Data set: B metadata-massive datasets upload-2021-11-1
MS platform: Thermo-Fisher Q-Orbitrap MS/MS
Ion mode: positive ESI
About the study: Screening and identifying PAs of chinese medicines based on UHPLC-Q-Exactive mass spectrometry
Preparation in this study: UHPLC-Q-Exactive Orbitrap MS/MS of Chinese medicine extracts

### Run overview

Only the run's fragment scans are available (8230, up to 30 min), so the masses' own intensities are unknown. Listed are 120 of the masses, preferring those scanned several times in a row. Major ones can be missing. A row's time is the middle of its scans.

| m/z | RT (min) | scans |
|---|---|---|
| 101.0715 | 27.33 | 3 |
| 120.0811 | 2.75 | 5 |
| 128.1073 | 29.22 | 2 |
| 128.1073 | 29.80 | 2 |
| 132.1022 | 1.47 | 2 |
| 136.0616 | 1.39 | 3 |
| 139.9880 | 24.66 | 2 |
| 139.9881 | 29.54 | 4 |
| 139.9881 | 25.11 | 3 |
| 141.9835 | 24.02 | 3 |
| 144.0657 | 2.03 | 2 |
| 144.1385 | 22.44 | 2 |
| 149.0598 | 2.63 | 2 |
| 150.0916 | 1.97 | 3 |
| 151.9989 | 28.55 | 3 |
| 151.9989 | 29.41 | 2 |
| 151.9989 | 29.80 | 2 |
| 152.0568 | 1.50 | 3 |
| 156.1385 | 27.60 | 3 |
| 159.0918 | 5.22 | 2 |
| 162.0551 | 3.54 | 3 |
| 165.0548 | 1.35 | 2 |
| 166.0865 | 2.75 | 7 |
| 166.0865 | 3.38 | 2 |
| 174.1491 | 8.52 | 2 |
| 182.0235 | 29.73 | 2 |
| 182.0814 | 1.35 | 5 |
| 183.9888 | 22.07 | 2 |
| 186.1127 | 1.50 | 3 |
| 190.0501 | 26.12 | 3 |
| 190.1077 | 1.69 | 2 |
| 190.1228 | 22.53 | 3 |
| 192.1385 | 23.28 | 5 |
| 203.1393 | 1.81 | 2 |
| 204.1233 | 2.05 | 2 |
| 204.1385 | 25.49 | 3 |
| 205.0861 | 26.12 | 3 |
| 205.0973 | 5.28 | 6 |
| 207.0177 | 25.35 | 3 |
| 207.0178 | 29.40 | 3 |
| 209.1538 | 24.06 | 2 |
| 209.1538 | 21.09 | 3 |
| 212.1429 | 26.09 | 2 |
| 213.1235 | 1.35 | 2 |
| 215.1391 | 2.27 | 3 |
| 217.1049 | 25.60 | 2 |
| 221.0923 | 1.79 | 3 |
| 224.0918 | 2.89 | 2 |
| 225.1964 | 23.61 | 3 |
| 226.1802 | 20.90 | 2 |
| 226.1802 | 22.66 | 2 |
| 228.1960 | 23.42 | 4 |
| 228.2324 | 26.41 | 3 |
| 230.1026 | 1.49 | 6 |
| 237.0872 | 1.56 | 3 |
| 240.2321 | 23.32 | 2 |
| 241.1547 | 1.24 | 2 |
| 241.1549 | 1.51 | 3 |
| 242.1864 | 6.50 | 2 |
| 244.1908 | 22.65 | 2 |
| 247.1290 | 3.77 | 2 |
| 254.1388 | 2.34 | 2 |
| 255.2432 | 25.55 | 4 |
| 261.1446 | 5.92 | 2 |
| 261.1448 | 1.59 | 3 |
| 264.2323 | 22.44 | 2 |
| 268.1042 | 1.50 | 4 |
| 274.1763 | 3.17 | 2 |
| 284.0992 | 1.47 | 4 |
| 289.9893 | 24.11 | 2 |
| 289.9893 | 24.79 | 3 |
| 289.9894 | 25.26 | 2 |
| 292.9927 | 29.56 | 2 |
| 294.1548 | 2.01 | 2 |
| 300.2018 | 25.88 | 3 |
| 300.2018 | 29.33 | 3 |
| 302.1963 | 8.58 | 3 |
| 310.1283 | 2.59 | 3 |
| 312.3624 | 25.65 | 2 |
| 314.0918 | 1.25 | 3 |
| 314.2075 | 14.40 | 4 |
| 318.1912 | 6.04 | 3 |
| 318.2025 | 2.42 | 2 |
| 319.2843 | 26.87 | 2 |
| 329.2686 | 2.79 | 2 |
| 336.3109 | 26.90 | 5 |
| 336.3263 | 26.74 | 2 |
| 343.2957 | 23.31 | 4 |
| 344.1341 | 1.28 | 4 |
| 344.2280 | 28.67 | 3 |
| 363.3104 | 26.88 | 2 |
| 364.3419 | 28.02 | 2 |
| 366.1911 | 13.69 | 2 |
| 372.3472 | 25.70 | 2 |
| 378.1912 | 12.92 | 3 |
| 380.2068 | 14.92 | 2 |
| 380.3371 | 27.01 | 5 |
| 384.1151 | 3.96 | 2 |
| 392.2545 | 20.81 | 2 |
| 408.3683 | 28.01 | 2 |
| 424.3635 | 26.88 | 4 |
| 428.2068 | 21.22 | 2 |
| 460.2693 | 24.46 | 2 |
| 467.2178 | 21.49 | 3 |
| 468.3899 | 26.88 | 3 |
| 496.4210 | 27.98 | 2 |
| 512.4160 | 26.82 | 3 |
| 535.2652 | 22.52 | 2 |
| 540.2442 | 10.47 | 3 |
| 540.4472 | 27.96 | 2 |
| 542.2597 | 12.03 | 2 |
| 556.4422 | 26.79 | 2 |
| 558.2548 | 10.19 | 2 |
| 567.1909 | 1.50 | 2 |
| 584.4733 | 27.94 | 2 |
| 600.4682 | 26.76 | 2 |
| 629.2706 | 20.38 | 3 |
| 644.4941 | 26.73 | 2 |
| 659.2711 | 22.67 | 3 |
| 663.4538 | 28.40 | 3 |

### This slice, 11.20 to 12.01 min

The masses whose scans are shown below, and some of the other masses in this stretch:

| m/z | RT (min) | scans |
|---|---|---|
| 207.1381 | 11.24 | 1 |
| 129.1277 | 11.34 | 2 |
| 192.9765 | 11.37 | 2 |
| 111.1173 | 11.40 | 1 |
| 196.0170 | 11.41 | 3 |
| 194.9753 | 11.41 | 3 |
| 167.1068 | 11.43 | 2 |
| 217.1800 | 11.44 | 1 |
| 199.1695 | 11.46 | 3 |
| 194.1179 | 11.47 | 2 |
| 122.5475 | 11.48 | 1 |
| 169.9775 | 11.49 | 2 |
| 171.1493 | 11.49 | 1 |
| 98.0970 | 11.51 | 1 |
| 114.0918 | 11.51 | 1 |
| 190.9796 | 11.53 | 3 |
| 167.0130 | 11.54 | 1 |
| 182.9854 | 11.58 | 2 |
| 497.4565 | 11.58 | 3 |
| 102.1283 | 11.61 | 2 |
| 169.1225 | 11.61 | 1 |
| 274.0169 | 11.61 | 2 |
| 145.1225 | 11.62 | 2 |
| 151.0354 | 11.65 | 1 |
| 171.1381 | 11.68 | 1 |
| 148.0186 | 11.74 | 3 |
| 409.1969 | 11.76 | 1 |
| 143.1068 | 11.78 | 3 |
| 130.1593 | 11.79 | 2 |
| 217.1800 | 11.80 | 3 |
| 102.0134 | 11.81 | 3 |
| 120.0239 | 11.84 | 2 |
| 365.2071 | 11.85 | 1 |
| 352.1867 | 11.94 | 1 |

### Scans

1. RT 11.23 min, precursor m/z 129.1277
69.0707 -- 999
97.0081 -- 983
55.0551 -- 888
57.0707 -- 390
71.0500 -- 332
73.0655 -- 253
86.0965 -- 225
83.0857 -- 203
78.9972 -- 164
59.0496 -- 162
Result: Neutral losses: C2H6O to 83.0857, C4H8 to 73.0655. Small ions: 86.0965 C5H12N+, 83.0857 C6H11+, 59.0496 C3H7O+. Formula: undetermined. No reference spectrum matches.

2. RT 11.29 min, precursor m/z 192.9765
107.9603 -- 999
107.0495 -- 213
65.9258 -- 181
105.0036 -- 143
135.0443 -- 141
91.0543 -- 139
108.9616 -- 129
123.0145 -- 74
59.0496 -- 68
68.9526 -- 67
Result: Formula: undetermined. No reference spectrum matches.

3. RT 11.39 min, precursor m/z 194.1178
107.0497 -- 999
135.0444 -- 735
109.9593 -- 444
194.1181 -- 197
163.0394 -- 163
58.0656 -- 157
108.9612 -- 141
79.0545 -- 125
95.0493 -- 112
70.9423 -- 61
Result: C11H16NO2+; most likely C11H15NO2 as [M+H]+. No structure assigned. Estimated probability 0.95.
Peak formulas, by exact mass: 194.1181 C11H16NO2+ (precursor); 135.0444 C8H7O2+ loss of C3H9N; 107.0497 C7H7O+ loss of C4H9NO; 95.0493 C6H7O+ loss of C5H9NO; 79.0545 C6H7+ loss of C5H9NO2; 58.0656 C3H8N+ loss of C8H8O2

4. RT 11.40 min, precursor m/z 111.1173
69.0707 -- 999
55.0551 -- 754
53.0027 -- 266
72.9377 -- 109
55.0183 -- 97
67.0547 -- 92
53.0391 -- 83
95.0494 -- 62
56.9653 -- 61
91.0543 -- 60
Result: The ion is C8H15+. Estimated probability 0.98.
Peak formulas, by exact mass: 69.0707 C5H9+ loss of C3H6; 67.0547 C5H7+ loss of C3H8; 55.0551 C4H7+ loss of C4H8; 53.0391 C4H5+ loss of C4H10
Ranked candidates for C8H16O [M+H-H2O]+: Octanal, CCCCCCCC=O (0.14); 2-Octanone, CCCCCCC(C)=O (0.05); 1-Octen-3-ol, C=CC(O)CCCCC (0.04); none of these (0.77)

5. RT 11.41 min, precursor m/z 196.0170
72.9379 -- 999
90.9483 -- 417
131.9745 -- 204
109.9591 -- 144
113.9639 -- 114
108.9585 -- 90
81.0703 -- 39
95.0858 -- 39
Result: Reads as inorganic or metal-containing ion. Estimated probability 0.80.

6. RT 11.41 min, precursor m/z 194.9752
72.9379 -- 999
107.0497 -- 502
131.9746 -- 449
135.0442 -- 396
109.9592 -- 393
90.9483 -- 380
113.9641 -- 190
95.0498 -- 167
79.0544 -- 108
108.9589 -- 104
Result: Formula: undetermined. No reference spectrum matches.

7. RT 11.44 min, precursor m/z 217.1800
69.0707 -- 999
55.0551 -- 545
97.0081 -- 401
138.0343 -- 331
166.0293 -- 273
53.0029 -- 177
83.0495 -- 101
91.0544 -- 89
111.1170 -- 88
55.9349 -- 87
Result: C12H25O3+; most likely C12H24O3 as [M+H]+. No structure assigned. Estimated probability 0.95.
Peak formulas, by exact mass: 111.1170 C8H15+ loss of C4H10O3; 91.0544 C7H7+; 83.0495 C5H7O+; 69.0707 C5H9+ loss of C7H16O3; 55.0551 C4H7+ loss of C8H18O3; 53.0029 C3HO+
Ranked candidates for C12H24O3 [M+H]+: CC(C)C(=O)OCC(C)(C)C(O)C(C)C (0.07); (1-hydroxy-2,2,4-trimethylpentan-3-yl) 2-methylpropanoate, CC(C)C(=O)OC(C(C)C)C(C)(C)CO (0.04); none of these (0.89)

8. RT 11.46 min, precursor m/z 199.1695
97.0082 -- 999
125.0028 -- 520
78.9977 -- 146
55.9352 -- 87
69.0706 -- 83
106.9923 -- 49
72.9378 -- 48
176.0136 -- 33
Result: The ion is C12H23O2+. Another ion of the same compound would help confirm this. Much of the strong signal is not assigned to this ion.

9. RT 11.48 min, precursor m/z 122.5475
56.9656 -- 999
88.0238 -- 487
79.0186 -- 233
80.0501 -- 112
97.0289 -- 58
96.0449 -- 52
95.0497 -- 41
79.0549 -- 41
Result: Formula: undetermined. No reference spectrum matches.

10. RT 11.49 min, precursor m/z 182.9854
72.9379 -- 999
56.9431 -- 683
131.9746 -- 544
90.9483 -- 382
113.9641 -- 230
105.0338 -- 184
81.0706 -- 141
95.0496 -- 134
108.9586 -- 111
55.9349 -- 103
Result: Reads as inorganic or metal-containing ion. Estimated probability 0.80.

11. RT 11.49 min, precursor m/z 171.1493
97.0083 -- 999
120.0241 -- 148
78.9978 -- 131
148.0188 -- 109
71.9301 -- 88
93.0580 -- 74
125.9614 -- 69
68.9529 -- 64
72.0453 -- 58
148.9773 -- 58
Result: Best ion formula, uncertain: C9H19N2O+. The call may need more than this one scan. Much of the strong signal is not assigned to this ion.

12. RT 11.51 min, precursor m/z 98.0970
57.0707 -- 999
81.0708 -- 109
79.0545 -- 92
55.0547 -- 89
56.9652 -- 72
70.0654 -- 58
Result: The ion is C6H12N+. Estimated probability 0.91.
Peak formulas, by exact mass: 81.0708 C6H9+ loss of NH3; 70.0654 C4H8N+ loss of C2H4; 57.0707 C4H9+ loss of C2H3N; 55.0547 C4H7+ loss of C2H5N

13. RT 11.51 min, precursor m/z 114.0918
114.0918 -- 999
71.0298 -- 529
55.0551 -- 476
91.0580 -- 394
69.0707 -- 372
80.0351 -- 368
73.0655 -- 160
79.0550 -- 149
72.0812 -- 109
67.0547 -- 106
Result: The ion is C6H12NO+. Estimated probability 0.99.
Peak formulas, by exact mass: 114.0918 C6H12NO+ (precursor); 79.0550 C6H7+ loss of H2O + NH3; 73.0655 C4H9O+ loss of C2H3N; 72.0812 C4H10N+ loss of C2H2O; 69.0707 C5H9+ loss of CH3NO; 67.0547 C5H7+ loss of CH5NO; 55.0551 C4H7+ loss of C2H5NO

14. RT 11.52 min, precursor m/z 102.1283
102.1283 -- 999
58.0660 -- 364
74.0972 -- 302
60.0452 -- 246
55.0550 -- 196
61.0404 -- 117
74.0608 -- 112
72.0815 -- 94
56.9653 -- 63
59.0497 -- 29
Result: Neutral losses: C2H4 to 74.0972. Formula: undetermined. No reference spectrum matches.

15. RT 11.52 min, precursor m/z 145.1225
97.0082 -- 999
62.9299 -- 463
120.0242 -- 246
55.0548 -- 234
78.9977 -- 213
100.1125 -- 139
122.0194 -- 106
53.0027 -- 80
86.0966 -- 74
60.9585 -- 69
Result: C8H17O2+; most likely C8H16O2 as [M+H]+. No structure assigned. Much of the strong signal is not assigned to this ion.

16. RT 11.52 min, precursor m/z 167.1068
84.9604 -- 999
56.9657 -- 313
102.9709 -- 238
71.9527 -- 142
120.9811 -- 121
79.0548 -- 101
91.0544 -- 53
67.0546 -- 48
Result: Best ion formula, uncertain: C10H15O2+. Another ion of the same compound would help confirm this. Much of the strong signal is not assigned to this ion.

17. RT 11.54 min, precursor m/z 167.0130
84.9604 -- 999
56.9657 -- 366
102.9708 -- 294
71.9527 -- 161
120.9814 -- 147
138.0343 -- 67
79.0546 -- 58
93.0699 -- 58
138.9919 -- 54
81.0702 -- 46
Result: Likely calcium adduct ion: CaC5H7N2O2+. Estimated probability 0.75.

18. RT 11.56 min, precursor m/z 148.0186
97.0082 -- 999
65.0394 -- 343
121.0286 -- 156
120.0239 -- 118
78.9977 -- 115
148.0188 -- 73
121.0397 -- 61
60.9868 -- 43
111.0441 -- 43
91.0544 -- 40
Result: Best ion formula, uncertain: C11H2N+. May be an in-source fragment.

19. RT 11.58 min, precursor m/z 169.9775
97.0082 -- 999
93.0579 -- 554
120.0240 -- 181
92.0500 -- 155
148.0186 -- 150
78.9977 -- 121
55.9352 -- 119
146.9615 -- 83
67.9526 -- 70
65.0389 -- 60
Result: Formula: undetermined. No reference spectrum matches.

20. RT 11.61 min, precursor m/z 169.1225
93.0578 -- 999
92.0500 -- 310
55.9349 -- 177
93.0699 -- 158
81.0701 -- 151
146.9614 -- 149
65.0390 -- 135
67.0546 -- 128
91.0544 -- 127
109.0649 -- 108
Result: C10H17O2+; most likely C10H16O2 as [M+H]+. No structure assigned. Much of the strong signal is not assigned to this ion.

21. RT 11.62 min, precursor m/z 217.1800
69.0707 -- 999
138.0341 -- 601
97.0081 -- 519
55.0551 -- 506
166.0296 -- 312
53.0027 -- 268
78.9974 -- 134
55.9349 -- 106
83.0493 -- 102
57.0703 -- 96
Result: C12H25O3+; most likely C12H24O3 as [M+H]+. No structure assigned. Estimated probability 0.94.
Peak formulas, by exact mass: 83.0493 C5H7O+; 69.0707 C5H9+ loss of C7H16O3; 57.0703 C4H9+ loss of C8H16O3; 55.0551 C4H7+ loss of C8H18O3; 53.0027 C3HO+
Ranked candidates for C12H24O3 [M+H]+: CC(C)C(=O)OCC(C)(C)C(O)C(C)C (0.07); (1-hydroxy-2,2,4-trimethylpentan-3-yl) 2-methylpropanoate, CC(C)C(=O)OC(C(C)C)C(C)(C)CO (0.04); none of these (0.89)

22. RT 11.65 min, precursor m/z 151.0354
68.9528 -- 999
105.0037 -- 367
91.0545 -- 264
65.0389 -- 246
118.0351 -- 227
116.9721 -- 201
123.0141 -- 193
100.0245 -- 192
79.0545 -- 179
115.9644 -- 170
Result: Small ions: 79.0545 C6H7+, 65.0389 C5H5+. Formula: undetermined. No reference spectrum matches.

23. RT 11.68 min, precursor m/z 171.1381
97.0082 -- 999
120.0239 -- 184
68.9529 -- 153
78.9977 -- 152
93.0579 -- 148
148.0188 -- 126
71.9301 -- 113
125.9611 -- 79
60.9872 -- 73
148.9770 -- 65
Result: C10H19O2+; most likely C10H18O2 as [M+H]+. No structure assigned. Much of the strong signal is not assigned to this ion.

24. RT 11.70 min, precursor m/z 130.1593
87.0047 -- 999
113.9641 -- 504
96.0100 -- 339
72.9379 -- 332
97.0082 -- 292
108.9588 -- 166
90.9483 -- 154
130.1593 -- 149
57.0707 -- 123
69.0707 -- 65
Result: Best ion formula, uncertain: C8H20N+. The call may need more than this one scan. Much of the strong signal is not assigned to this ion.

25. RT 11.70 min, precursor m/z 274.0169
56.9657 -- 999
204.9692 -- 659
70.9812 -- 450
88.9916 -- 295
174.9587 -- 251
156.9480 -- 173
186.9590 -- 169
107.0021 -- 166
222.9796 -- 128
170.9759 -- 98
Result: Reads as inorganic or metal-containing ion. Estimated probability 0.80.

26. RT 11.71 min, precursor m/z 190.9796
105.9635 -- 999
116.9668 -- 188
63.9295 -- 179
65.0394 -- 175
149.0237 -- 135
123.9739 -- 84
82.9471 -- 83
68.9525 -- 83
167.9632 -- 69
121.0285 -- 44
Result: Likely calcium adduct ion: CaC3H7N2O3S+. Estimated probability 0.53.

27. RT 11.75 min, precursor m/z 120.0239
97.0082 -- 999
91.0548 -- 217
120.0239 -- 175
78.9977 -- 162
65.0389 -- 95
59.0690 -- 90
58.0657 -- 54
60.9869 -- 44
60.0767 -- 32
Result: Formula: undetermined. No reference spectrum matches.

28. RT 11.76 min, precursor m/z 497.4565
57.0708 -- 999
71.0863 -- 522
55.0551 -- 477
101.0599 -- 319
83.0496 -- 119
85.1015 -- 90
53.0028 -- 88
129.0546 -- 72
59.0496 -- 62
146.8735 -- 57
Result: Best ion formula, uncertain: C31H61O4+. Estimated probability 0.81.
Peak formulas, by exact mass: 129.0546 C6H9O3+; 101.0599 C5H9O2+; 85.1015 C6H13+; 83.0496 C5H7O+; 71.0863 C5H11+; 59.0496 C3H7O+; 57.0708 C4H9+; 55.0551 C4H7+; 53.0028 C3HO+

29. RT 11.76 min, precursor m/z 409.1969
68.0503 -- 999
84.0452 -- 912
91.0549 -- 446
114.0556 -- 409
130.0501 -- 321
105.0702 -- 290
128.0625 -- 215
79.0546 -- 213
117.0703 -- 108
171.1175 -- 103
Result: Small ions: 171.1175 C13H15+, 130.0501 C5H8NO3+, 117.0703 C9H9+, 114.0556 C5H8NO2+, 105.0702 C8H9+, 91.0549 C7H7+, 79.0546 C6H7+. Formula: undetermined. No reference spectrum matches.

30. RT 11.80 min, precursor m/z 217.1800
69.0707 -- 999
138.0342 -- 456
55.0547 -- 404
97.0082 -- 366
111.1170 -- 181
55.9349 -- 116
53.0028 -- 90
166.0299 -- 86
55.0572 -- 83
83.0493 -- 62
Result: C12H25O3+; most likely C12H24O3 as [M+H]+. No structure assigned. Estimated probability 0.95.
Peak formulas, by exact mass: 111.1170 C8H15+ loss of C4H10O3; 83.0493 C5H7O+; 69.0707 C5H9+ loss of C7H16O3; 55.0547 C4H7+ loss of C8H18O3; 53.0028 C3HO+
Ranked candidates for C12H24O3 [M+H]+: CC(C)C(=O)OCC(C)(C)C(O)C(C)C (0.07); (1-hydroxy-2,2,4-trimethylpentan-3-yl) 2-methylpropanoate, CC(C)C(=O)OC(C(C)C)C(C)(C)CO (0.04); none of these (0.89)

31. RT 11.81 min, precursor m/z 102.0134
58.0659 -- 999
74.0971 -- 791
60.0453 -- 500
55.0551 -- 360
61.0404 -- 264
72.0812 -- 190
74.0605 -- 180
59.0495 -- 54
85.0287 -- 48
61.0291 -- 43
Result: Formula: undetermined. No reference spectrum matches.

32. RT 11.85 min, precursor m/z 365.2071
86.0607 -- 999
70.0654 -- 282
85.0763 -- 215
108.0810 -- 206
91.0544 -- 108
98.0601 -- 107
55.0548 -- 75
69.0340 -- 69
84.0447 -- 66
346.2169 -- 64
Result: Candidate ion formulas, none certain: C19H29N2O5+, score 0.60. Top candidate: [M+H]+ of C19H28N2O5. Under C19H29N2O5+: assigned ions: 108.0810 C7H10N+, 98.0601 C5H8NO+, 91.0544 C7H7+, 86.0607 C4H8NO+, 85.0763 C4H9N2+, 84.0447 C4H6NO+, 70.0654 C4H8N+, 69.0340 C4H5O+, 55.0548 C4H7+. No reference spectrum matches.

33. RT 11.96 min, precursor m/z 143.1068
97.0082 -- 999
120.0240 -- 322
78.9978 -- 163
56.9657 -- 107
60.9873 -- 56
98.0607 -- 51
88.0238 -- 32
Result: Best ion formula, uncertain: C8H15O2+. The call may need more than this one scan. Much of the strong signal is not assigned to this ion.

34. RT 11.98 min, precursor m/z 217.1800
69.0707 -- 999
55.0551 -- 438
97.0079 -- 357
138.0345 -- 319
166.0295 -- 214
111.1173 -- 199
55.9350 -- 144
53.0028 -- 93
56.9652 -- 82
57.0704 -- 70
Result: C12H25O3+; most likely C12H24O3 as [M+H]+. No structure assigned. Estimated probability 0.95.
Peak formulas, by exact mass: 111.1173 C8H15+ loss of C4H10O3; 69.0707 C5H9+ loss of C7H16O3; 57.0704 C4H9+ loss of C8H16O3; 55.0551 C4H7+ loss of C8H18O3; 53.0028 C3HO+
Ranked candidates for C12H24O3 [M+H]+: CC(C)C(=O)OCC(C)(C)C(O)C(C)C (0.07); (1-hydroxy-2,2,4-trimethylpentan-3-yl) 2-methylpropanoate, CC(C)C(=O)OC(C(C)C)C(C)(C)CO (0.04); none of these (0.89)

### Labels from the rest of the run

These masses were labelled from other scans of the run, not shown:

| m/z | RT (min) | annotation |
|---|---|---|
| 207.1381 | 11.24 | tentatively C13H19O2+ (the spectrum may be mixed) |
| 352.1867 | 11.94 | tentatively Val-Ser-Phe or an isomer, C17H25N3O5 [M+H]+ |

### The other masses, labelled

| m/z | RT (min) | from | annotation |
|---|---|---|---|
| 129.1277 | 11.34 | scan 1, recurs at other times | unlabelled (perhaps background, or a peak's tail) |
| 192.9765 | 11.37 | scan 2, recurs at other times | unlabelled (perhaps background, or a peak's tail) |
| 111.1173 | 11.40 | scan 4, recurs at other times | C8H15+ (perhaps background, or a peak's tail) |
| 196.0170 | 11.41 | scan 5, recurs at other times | probably an inorganic or metal-containing ion (perhaps background, or a peak's tail) |
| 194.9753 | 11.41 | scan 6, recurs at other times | unlabelled (perhaps background, or a peak's tail) |
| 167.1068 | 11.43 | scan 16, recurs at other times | tentatively C10H15O2+ (the spectrum may be mixed) (perhaps background, or a peak's tail) |
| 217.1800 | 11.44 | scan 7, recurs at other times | probably C12H24O3 [M+H]+ (perhaps background, or a peak's tail) |
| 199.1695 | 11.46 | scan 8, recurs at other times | probably C12H23O2+ (the spectrum may be mixed) (perhaps background, or a peak's tail) |
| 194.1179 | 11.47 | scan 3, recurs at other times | probably C11H15NO2 [M+H]+ (perhaps background, or a peak's tail) |
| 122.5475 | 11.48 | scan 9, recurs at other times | unlabelled (perhaps background, or a peak's tail) |
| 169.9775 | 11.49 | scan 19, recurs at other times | unlabelled (perhaps background, or a peak's tail) |
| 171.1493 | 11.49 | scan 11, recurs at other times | tentatively C9H19N2O+ (the spectrum may be mixed) (perhaps background, or a peak's tail) |
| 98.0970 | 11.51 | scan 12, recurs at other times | C6H12N+ (perhaps background, or a peak's tail) |
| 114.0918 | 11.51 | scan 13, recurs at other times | C6H12NO+ (perhaps background, or a peak's tail) |
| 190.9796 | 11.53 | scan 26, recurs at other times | probably a calcium adduct ion (perhaps background, or a peak's tail) |
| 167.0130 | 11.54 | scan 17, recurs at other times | probably a calcium adduct ion (perhaps background, or a peak's tail) |
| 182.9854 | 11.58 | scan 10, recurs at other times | probably an inorganic or metal-containing ion (perhaps background, or a peak's tail) |
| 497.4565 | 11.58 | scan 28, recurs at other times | tentatively C31H61O4+ (perhaps background, or a peak's tail) |
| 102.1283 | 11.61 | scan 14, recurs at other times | unlabelled (perhaps background, or a peak's tail) |
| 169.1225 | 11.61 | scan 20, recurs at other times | probably C10H16O2 [M+H]+ (the spectrum may be mixed) (perhaps background, or a peak's tail) |
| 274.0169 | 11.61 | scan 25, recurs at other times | probably an inorganic or metal-containing ion (perhaps background, or a peak's tail) |
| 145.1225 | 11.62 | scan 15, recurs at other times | probably C8H16O2 [M+H]+ (the spectrum may be mixed) (perhaps background, or a peak's tail) |
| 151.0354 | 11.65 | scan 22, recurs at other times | unlabelled (perhaps background, or a peak's tail) |
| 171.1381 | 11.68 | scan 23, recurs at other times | probably C10H18O2 [M+H]+ (the spectrum may be mixed) (perhaps background, or a peak's tail) |
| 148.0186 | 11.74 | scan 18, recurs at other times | tentatively C11H2N+ (perhaps background, or a peak's tail) |
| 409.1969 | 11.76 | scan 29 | unlabelled |
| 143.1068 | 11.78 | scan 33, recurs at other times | tentatively C8H15O2+ (the spectrum may be mixed) (perhaps background, or a peak's tail) |
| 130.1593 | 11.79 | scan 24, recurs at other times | tentatively C8H20N+ (the spectrum may be mixed) (perhaps background, or a peak's tail) |
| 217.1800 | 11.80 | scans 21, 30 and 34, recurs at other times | probably C12H24O3 [M+H]+ (perhaps background, or a peak's tail) |
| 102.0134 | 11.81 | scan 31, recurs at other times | unlabelled (perhaps background, or a peak's tail) |
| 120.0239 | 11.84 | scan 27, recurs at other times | unlabelled (perhaps background, or a peak's tail) |
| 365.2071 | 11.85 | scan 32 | unlabelled |